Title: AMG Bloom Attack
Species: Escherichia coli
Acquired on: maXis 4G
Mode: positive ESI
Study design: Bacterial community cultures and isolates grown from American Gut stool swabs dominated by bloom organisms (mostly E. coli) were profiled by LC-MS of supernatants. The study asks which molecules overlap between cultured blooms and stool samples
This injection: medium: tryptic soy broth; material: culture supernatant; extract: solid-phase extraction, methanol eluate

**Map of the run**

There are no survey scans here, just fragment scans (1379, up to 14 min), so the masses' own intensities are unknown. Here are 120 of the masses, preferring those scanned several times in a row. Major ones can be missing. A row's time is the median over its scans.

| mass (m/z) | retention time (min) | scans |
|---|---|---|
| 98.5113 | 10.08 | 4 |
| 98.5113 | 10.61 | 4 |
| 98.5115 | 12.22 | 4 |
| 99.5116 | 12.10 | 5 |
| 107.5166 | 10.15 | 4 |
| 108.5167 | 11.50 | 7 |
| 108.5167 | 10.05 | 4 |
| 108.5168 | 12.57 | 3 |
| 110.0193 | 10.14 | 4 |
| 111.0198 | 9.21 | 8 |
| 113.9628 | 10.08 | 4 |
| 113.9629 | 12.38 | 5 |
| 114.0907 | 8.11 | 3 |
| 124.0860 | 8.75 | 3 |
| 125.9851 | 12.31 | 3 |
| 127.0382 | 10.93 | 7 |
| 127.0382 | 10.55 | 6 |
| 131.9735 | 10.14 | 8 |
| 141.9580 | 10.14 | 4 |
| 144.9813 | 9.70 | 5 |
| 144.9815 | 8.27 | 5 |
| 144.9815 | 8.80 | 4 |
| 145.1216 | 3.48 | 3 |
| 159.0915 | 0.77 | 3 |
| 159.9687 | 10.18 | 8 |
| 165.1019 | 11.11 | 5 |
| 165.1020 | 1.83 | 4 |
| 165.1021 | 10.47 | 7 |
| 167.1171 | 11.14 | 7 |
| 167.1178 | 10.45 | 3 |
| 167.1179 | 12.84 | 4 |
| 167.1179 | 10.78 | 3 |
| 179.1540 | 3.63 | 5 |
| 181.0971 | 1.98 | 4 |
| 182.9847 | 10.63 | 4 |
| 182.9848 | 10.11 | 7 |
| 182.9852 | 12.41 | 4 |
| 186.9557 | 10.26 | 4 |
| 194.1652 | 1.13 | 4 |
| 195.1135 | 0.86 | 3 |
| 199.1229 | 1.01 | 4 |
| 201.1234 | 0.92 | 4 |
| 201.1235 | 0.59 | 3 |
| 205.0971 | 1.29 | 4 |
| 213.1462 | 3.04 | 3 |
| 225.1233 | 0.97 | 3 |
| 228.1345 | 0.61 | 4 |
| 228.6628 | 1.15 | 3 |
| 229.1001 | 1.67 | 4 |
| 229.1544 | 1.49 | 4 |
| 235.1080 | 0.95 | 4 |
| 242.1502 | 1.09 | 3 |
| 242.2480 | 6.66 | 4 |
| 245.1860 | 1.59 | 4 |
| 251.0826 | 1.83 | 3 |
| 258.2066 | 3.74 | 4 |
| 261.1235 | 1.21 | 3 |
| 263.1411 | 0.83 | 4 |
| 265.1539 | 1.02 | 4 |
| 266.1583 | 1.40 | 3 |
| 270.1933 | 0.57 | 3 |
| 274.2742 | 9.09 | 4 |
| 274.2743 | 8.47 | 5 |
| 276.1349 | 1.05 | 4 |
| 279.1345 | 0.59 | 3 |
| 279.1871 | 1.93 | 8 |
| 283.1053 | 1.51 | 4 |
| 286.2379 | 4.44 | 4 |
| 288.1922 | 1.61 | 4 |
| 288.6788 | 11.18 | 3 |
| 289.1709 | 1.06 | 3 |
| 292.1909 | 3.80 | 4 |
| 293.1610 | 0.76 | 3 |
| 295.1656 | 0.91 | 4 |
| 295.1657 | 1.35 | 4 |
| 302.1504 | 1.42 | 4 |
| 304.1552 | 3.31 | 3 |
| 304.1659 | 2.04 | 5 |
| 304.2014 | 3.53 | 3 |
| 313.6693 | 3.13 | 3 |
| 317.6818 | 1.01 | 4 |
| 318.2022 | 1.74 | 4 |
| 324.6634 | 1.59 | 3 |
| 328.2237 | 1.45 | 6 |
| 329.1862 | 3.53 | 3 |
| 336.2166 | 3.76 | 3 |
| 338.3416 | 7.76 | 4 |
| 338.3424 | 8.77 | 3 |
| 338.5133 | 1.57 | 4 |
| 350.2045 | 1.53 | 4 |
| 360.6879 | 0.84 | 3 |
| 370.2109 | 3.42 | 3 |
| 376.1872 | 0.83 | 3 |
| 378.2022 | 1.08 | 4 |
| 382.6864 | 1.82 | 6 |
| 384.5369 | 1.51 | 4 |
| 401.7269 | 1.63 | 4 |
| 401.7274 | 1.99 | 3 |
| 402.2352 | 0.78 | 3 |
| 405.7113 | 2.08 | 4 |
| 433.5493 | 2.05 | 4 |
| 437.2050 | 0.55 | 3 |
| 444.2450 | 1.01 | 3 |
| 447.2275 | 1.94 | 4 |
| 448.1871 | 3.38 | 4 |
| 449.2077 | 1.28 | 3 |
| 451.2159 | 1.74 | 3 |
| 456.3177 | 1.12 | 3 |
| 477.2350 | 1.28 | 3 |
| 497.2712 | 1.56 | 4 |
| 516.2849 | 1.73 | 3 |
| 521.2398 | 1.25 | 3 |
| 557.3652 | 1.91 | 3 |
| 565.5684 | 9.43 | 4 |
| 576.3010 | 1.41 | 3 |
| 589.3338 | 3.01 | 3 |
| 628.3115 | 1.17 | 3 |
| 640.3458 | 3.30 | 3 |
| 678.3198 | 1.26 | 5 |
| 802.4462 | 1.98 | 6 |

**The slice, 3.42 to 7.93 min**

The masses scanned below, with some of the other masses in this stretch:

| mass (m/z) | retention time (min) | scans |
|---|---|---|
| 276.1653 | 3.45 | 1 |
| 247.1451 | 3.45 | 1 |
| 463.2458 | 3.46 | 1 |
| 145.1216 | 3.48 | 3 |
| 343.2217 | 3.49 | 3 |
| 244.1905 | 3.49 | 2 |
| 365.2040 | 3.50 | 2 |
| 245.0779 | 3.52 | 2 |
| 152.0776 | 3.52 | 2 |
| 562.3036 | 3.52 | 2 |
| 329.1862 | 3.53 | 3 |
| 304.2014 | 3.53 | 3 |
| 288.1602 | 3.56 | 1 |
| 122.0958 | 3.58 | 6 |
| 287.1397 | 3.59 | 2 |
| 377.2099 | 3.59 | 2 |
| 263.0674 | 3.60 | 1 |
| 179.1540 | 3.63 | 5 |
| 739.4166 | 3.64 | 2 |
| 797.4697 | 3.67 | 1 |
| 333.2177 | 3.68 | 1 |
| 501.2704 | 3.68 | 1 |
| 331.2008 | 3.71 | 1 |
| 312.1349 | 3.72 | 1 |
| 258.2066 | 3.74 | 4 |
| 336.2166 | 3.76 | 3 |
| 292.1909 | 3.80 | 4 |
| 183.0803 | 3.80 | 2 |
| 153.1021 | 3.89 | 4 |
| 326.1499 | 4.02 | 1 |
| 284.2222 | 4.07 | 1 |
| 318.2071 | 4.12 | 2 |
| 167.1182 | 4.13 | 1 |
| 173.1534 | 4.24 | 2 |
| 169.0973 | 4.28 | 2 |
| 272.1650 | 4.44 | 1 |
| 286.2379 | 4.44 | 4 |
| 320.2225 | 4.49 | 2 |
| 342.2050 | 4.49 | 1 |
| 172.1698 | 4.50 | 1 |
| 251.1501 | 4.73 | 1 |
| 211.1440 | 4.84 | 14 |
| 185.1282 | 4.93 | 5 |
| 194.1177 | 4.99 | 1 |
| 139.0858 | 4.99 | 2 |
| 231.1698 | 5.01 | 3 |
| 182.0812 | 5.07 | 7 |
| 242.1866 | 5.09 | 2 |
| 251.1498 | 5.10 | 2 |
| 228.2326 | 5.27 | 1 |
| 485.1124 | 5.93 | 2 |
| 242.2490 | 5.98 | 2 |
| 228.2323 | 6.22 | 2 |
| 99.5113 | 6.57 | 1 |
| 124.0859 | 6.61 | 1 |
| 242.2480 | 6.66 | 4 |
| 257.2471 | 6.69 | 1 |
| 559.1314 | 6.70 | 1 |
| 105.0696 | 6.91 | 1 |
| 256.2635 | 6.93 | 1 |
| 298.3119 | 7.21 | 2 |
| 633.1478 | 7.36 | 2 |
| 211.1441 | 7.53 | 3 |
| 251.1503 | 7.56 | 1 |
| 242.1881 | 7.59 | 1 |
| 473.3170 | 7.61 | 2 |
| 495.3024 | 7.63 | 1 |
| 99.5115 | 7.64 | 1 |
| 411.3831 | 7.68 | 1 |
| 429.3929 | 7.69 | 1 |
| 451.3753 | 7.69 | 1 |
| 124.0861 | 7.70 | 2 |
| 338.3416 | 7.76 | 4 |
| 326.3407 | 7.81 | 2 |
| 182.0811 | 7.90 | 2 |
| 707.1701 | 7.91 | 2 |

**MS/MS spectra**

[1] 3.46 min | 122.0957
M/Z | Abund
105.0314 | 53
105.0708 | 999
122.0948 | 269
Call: Composition C8H12N+; not identified further.
Assigned peaks:
105.0708 C8H9+ (NH3 lost)
122.0948 C8H12N+ precursor

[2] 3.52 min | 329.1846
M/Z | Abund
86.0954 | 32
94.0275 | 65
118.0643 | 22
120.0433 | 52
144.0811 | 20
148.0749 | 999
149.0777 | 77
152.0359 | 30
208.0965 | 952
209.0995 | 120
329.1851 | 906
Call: Ion formula probably C19H25N2O3+.
Assigned peaks:
94.0275 C5H4NO+
120.0433 C7H6NO+
148.0749 C9H10NO+ (C10H15NO2 lost)
208.0965 C11H14NO3+ (C8H11N lost)
329.1851 C19H25N2O3+ precursor

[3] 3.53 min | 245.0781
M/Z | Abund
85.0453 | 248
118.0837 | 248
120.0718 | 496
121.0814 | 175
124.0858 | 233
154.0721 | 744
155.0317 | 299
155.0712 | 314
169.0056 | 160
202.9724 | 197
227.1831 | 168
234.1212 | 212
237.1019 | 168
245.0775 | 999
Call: Composition C12H14NaO4+; not identified further. Another ion of the same compound would help confirm this. Much of the strong signal is not assigned to this ion.

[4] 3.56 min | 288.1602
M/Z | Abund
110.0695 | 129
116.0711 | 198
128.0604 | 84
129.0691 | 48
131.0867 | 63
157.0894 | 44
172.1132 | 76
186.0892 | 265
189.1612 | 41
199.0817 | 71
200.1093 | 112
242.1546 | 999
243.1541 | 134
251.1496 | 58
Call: Likely formula C17H21NO3 ([M+H]+, ion C17H22NO3+).
Assigned peaks:
116.0711 C5H10NO2+ (C12H12O lost)
129.0691 C10H9+ (C7H13NO3 lost)
186.0892 C12H12NO+ (C5H10O2 lost)
189.1612 C14H21+ (C3HNO3 lost)
242.1546 C16H20NO+ (CH2O2 lost)
Chance of each structure for C17H21NO3 [M+H]+:
3-cyclohexyl-2-(3-oxo-1H-isoindol-2-yl)propanoic acid, O=C(O)C(CC1CCCCC1)N1Cc2ccccc2C1=O, p=19%
none of these, p=81%

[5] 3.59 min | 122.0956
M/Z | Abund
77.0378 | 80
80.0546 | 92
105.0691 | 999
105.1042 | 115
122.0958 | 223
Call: Composition C8H12N+; not identified further.
Assigned peaks:
77.0378 C6H5+ (C2H7N lost)
105.0691 C8H9+ (NH3 lost)
122.0958 C8H12N+ precursor

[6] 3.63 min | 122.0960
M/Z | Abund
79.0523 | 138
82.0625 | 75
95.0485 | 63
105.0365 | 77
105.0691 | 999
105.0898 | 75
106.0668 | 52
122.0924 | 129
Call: Composition C8H12N+; not identified further.
Assigned peaks:
79.0523 C6H7+ (C2H5N lost)
105.0691 C8H9+ (NH3 lost)

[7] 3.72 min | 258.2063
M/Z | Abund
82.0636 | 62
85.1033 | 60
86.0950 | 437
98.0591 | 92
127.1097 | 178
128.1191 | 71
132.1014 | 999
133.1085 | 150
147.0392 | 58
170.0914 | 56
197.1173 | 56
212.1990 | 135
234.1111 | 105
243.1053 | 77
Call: Likely formula C14H27NO3 ([M+H]+, ion C14H28NO3+).
Assigned peaks:
82.0636 C5H8N+ (C9H20O3 lost)
86.0950 C5H12N+ (C9H16O3 lost)
98.0591 C5H8NO+ (C9H20O2 lost)
127.1097 C8H15O+ (C6H13NO2 lost)
132.1014 C6H14NO2+ (C8H14O lost)
212.1990 C13H26NO+ (CH2O2 lost)
Chance of each structure for C14H27NO3 [M+H]+:
Leu-C8:0, CCCCCCCC(=O)NC(CC(C)C)C(=O)O, p=14%
3-methyl-2-(octanoylamino)pentanoic acid, CCCCCCCC(=O)NC(C(=O)O)C(C)CC (in silico), p=6%
none of these, p=80%

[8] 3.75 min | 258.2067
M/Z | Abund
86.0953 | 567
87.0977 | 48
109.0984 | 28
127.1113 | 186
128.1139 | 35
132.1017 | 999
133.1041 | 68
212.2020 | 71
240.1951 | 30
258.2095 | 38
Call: Likely formula C14H27NO3 ([M+H]+, ion C14H28NO3+).
Assigned peaks:
86.0953 C5H12N+ (C9H16O3 lost)
127.1113 C8H15O+ (C6H13NO2 lost)
132.1017 C6H14NO2+ (C8H14O lost)
212.2020 C13H26NO+ (CH2O2 lost)
Chance of each structure for C14H27NO3 [M+H]+:
Leu-C8:0, CCCCCCCC(=O)NC(CC(C)C)C(=O)O, p=14%
3-methyl-2-(octanoylamino)pentanoic acid, CCCCCCCC(=O)NC(C(=O)O)C(C)CC (in silico), p=6%
none of these, p=80%

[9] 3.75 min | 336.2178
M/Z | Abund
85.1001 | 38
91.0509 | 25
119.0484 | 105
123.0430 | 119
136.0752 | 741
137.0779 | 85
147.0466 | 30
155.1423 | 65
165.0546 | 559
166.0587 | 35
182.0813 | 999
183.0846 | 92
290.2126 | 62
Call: Level 2: C10:0 N-Acyl Tyrosine | C19H29NO4 | [M+H]+ | CCCCCCCCCC(=O)NC(Cc1ccc(O)cc1)C(=O)O.
Assigned peaks:
85.1001 C6H13+ (*CCCCCC)
119.0484 C8H7O+
123.0430 C7H7O2+
136.0752 C8H10NO+ tyrosine immonium
155.1423 C10H19O+ (*C(=O)CCCCCCCCC)
165.0546 C9H9O3+ (*C(Cc1ccc(O)cc1)C(=O)O)
182.0813 C9H12NO3+ (*NC(Cc1ccc(O)cc1)C(=O)O)
290.2126 C18H28NO2+ (CH2O2 lost)

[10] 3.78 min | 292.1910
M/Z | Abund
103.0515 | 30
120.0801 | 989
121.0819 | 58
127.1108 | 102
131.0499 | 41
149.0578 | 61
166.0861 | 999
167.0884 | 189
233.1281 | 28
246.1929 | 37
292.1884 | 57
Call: Level 2: Phe-C8:0 | C17H25NO3 | [M+H]+ | C(c1ccccc1)C(NC(=O)CCCCCCC)C(=O)O.
Assigned peaks:
120.0801 C8H10N+ phenylalanine immonium
127.1108 C8H15O+ (*C(=O)CCCCCCC)
131.0499 C9H7O+ (C8H19NO2 lost)
149.0578 C9H9O2+ (*C(Cc1ccccc1)C(=O)O)
166.0861 C9H12NO2+ (*NC(Cc1ccccc1)C(=O)O)
292.1884 C17H26NO3+ precursor

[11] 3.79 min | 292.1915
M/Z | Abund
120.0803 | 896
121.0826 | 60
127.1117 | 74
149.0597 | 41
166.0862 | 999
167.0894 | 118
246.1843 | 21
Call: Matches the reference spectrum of Phe-C8:0. Formula C17H25NO3, ion [M+H]+, structure CCCCCCCC(=O)NC(Cc1ccccc1)C(=O)O.
Assigned peaks:
120.0803 C8H10N+ phenylalanine immonium
127.1117 C8H15O+ (*C(=O)CCCCCCC)
149.0597 C9H9O2+ (*C(Cc1ccccc1)C(=O)O)
166.0862 C9H12NO2+ (*NC(Cc1ccccc1)C(=O)O)
246.1843 C16H24NO+ (CH2O2 lost)

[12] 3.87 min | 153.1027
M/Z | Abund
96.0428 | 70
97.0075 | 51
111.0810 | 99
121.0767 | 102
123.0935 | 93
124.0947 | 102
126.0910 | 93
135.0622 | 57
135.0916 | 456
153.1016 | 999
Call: Ion formula probably C8H13N2O+.
Assigned peaks:
96.0428 C5H6NO+ (C3H7N lost)
111.0810 C7H11O+ (CH2N2 lost)
121.0767 C7H9N2+ (CH4O lost)
126.0910 C7H12NO+ (HCN lost)
135.0916 C8H11N2+ (H2O lost)
153.1016 C8H13N2O+ precursor

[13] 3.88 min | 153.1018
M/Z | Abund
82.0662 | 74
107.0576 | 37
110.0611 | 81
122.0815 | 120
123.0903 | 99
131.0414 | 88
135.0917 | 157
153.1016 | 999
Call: Composition C8H13N2O+; not identified further.
Assigned peaks:
82.0662 C5H8N+ (C3H5NO lost)
110.0611 C6H8NO+ (C2H5N lost)
123.0903 C7H11N2+ (CH2O lost)
135.0917 C8H11N2+ (H2O lost)
153.1016 C8H13N2O+ precursor

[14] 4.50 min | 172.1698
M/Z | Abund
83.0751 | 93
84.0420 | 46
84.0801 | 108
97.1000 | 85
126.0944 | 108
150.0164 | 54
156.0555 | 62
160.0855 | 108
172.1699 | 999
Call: Likely formula C10H21NO ([M+H]+, ion C10H22NO+).

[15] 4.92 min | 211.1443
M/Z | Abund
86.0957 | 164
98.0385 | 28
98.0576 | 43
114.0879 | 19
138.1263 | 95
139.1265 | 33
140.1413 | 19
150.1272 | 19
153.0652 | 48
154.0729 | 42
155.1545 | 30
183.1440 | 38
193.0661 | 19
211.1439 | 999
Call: [M+H]+ of C11H18N2O2; a weak lead is Cyclo(proline-leucine), CC(C)CC1NC(=O)C2CCCN2C1=O or something close to it.
Assigned peaks:
86.0957 C5H12N+ (C6H7NO2 lost)
138.1263 C9H16N+ (C2H3NO2 lost)
140.1413 C9H18N+ (C2HNO2 lost)
150.1272 C10H16N+ (CH3NO2 lost)
153.0652 C7H9N2O2+ (C4H10 lost)
155.1545 C9H19N2+ (C2O2 lost)
211.1439 C11H19N2O2+ precursor

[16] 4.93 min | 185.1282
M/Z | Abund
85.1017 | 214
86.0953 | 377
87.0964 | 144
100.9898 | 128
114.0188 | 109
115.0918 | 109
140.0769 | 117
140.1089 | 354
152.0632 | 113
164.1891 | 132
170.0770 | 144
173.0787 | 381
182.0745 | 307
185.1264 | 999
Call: Ion formula probably C9H17N2O2+. A better scan would help confirm this. Much of the strong signal is not assigned to this ion.

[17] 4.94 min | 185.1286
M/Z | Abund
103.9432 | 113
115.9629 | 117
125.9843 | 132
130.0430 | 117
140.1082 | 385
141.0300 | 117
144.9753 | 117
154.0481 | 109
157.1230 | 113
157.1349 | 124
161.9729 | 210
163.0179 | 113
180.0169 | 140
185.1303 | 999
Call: Small ions: 157.1230 C9H17O2+.

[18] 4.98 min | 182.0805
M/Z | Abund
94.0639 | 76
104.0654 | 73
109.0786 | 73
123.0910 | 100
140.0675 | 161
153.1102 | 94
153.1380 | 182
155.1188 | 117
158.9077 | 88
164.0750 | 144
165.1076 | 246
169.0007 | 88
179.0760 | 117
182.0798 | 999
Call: Ion formula probably C9H12NO3+. A better scan would help confirm this.

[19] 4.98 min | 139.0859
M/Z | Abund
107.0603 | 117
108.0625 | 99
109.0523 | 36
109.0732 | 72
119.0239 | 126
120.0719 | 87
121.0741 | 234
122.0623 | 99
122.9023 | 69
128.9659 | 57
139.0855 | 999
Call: Ion formula probably C7H11N2O+.

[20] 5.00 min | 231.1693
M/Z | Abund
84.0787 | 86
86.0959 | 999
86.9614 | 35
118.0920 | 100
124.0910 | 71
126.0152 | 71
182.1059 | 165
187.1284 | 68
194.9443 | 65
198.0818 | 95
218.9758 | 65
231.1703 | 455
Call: Likely formula C11H22N2O3 ([M+H]+, ion C11H23N2O3+). A better scan would help confirm this.
Assigned peaks:
84.0787 C5H10N+ (C6H13NO3 lost)
86.0959 C5H12N+ (C6H11NO3 lost)
231.1703 C11H23N2O3+ precursor

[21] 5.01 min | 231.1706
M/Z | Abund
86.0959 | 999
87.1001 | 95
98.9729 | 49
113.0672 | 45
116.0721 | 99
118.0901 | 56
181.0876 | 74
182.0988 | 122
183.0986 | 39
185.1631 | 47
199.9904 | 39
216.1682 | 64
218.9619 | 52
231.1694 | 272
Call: Likely formula C11H22N2O3 ([M+H]+, ion C11H23N2O3+). A better scan would help confirm this.
Assigned peaks:
86.0959 C5H12N+ (C6H11NO3 lost)
185.1631 C10H21N2O+ (CH2O2 lost)
231.1694 C11H23N2O3+ precursor

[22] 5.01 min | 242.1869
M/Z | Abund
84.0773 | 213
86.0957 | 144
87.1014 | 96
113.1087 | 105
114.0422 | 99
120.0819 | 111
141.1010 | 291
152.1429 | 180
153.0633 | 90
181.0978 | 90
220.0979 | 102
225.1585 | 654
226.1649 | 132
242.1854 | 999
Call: Likely formula C12H23N3O2 ([M+H]+, ion C12H24N3O2+). A better scan would help confirm this.
Assigned peaks:
86.0957 C5H12N+ (C7H12N2O2 lost)
141.1010 C7H13N2O+ (C5H11NO lost)
152.1429 C10H18N+ (C2H6N2O2 lost)
225.1585 C12H21N2O2+ (NH3 lost)
242.1854 C12H24N3O2+ precursor

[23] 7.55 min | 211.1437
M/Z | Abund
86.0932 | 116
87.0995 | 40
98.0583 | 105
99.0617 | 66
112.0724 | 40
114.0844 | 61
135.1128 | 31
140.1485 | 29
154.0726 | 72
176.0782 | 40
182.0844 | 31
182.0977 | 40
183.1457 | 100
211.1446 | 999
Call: Composition C11H19N2O2+; not identified further. A better scan would help confirm this.

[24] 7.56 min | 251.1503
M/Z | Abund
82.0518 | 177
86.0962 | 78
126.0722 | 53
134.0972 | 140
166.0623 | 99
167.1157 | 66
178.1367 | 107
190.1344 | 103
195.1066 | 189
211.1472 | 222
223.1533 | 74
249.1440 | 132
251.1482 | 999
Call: Ion formula probably C12H19N4O2+. A better scan would help confirm this.

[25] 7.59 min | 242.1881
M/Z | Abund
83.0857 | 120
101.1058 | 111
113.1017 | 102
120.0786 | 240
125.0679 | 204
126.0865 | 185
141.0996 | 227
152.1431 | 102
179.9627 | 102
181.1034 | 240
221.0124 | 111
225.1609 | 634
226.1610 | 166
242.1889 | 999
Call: Losses from the precursor: NH3 to 225.1609. Small ions: 152.1431 C10H18N+, 83.0857 C6H11+.

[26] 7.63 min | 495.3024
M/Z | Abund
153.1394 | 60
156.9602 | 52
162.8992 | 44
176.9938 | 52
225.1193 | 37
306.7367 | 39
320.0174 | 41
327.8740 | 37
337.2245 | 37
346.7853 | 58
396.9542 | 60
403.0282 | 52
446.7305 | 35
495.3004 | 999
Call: Composition C29H45NaO3P+; not identified further. Another ion of the same compound would help confirm this.

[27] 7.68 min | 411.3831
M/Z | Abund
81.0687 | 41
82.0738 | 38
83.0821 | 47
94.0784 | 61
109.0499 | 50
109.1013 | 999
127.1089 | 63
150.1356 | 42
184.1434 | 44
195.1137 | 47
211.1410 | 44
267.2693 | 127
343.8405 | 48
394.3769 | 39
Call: Ion formula probably C26H51O3+.
Assigned peaks:
81.0687 C6H9+
109.1013 C8H13+
267.2693 C18H35O+ (C8H16O2 lost)
Chance of each structure for C26H50O3 [M+H]+:
4-(oxolan-2-yl)butan-2-yl octadecanoate, CCCCCCCCCCCCCCCCCC(=O)OC(C)CCC1CCCO1, p=14%
none of these, p=86%

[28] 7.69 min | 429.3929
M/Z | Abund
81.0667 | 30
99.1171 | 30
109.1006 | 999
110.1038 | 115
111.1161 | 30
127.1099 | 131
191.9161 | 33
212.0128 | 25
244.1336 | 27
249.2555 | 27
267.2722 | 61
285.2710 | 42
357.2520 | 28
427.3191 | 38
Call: Ion formula probably C26H53O4+. Another ion of the same compound would help confirm this.
Assigned peaks:
109.1006 C8H13+
127.1099 C8H15O+

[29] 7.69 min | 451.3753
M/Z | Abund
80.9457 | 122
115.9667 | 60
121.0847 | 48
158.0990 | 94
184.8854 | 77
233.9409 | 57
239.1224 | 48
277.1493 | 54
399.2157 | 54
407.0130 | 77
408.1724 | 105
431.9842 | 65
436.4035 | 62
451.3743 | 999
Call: Ion formula probably C26H52NaO4+. Another ion of the same compound would help confirm this.

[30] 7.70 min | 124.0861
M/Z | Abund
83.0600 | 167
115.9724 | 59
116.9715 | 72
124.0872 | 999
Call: Ion formula probably C6H10N3+.
Assigned peaks:
83.0600 C4H7N2+ (C2H3N lost)
124.0872 C6H10N3+ precursor

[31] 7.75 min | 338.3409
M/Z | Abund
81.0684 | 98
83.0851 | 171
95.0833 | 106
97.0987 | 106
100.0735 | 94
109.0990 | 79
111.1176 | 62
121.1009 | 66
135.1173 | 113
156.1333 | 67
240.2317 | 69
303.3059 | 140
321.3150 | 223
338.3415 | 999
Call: Probably FA 22:1 amide, C22H43NO, as [M+H]+.
Assigned peaks:
81.0684 C6H9+
83.0851 C6H11+
100.0735 C5H10NO+
109.0990 C8H13+
111.1176 C8H15+
121.1009 C9H13+
135.1173 C10H15+
240.2317 C15H30NO+ (C7H14 lost)
303.3059 C22H39+ (H2O + NH3 lost)
321.3150 C22H41O+ (NH3 lost)
338.3415 C22H44NO+ precursor

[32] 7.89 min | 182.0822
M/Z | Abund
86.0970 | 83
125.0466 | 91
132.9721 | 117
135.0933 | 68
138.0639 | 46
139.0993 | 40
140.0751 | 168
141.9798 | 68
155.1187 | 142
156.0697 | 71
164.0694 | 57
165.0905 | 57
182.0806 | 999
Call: Ion formula probably C9H12NO3+. A better scan would help confirm this.

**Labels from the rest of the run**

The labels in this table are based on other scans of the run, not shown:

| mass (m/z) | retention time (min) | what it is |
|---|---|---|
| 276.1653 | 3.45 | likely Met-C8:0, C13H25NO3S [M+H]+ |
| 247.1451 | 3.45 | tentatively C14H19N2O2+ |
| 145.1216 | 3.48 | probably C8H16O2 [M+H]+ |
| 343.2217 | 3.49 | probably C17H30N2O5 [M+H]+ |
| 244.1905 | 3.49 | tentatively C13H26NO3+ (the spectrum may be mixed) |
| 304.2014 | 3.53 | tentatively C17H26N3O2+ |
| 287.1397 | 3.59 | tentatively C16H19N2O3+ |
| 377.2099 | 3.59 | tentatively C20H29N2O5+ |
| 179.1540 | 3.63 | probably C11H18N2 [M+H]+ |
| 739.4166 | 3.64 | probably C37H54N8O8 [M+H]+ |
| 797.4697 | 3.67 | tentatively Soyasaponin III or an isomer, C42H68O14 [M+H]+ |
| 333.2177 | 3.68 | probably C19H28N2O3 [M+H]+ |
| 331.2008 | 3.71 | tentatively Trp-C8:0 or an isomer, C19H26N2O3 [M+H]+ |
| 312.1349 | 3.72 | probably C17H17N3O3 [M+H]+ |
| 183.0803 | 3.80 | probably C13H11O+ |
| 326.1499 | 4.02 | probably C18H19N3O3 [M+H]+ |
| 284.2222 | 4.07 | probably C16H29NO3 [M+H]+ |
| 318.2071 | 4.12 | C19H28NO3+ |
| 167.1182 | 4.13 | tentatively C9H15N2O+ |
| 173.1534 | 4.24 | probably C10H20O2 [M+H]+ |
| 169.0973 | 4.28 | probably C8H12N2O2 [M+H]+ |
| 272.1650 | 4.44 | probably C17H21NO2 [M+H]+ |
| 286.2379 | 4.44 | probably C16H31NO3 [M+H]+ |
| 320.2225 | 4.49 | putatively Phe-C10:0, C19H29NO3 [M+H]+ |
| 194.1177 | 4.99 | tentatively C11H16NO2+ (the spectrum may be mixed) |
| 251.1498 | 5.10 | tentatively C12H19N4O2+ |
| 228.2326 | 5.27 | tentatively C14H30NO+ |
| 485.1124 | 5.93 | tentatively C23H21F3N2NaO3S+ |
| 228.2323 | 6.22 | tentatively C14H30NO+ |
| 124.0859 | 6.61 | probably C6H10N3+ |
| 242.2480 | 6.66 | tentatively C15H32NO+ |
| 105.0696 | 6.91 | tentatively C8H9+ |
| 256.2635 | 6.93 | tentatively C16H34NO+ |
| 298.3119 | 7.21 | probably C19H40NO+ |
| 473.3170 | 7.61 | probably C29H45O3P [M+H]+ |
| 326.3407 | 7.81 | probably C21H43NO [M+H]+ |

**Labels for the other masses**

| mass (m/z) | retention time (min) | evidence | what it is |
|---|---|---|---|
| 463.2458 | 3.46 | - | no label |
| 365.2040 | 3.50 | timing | probably [M+Na]+ of the molecule that gives 343.2217 (C17H30N2O5) |
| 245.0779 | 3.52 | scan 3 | probably C12H14NaO4+ (the spectrum may be mixed) |
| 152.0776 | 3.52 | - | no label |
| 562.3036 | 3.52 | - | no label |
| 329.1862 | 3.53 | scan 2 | tentatively C19H25N2O3+ |
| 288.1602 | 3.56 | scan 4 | probably C17H21NO3 [M+H]+ |
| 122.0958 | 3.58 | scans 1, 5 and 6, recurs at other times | C8H12N+ (perhaps background, or a peak's tail) |
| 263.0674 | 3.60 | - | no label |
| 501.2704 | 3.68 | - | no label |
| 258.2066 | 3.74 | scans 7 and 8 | probably C14H27NO3 [M+H]+ |
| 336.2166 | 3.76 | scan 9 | putatively C10:0 N-Acyl Tyrosine, C19H29NO4 [M+H]+ |
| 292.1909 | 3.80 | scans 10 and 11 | putatively Phe-C8:0, C17H25NO3 [M+H]+ |
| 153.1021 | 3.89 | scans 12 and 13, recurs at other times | tentatively C8H13N2O+ (perhaps background, or a peak's tail) |
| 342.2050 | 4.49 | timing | probably [M+Na]+ of the molecule that gives 320.2225 (putatively Phe-C10:0) |
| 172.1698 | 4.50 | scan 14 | probably C10H21NO [M+H]+ |
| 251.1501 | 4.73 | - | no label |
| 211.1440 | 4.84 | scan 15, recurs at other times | tentatively Cyclo(proline-leucine) or an isomer, C11H18N2O2 [M+H]+ (perhaps background, or a peak's tail) |
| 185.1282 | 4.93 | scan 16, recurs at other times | tentatively C9H17N2O2+ (the spectrum may be mixed) (perhaps background, or a peak's tail) |
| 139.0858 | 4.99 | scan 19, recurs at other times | tentatively C7H11N2O+ (perhaps background, or a peak's tail) |
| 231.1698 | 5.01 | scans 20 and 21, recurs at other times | probably C11H22N2O3 [M+H]+ (perhaps background, or a peak's tail) |
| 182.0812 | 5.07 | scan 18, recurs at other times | tentatively C9H12NO3+ (perhaps background, or a peak's tail) |
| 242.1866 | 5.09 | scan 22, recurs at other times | probably C12H23N3O2 [M+H]+ (perhaps background, or a peak's tail) |
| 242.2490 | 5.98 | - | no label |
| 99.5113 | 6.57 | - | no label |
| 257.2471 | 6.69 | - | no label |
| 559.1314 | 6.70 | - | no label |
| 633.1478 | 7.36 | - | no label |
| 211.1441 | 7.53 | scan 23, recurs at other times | probably C11H19N2O2+ (perhaps background, or a peak's tail) |
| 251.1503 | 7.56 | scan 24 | tentatively C12H19N4O2+ |
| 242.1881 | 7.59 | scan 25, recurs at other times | no label (perhaps background, or a peak's tail) |
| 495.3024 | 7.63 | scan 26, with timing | probably [M+Na]+ of the molecule that gives 473.3170 (C29H45O3P) |
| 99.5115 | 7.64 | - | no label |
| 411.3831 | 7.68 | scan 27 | tentatively C26H51O3+ |
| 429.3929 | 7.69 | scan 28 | tentatively C26H53O4+ |
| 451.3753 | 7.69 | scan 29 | tentatively C26H52NaO4+ |
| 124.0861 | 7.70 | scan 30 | tentatively C6H10N3+ |
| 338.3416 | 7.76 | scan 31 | likely FA 22:1 amide, C22H43NO [M+H]+, usually a lab contaminant |
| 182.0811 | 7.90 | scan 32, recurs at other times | tentatively C9H12NO3+ (perhaps background, or a peak's tail) |
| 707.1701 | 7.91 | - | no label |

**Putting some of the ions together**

- At 3.49 min, 2 masses probably come from one molecule, C17H30N2O5: 343.2217 [M+H]+ and 365.2040 [M+Na]+.
- At 4.49 min, 2 masses probably come from one molecule, putatively Phe-C10:0 (C19H29NO3): 320.2225 [M+H]+ and 342.2050 [M+Na]+.
- At 7.61 min, 2 masses probably come from one molecule, C29H45O3P: 473.3170 [M+H]+ and 495.3024 [M+Na]+.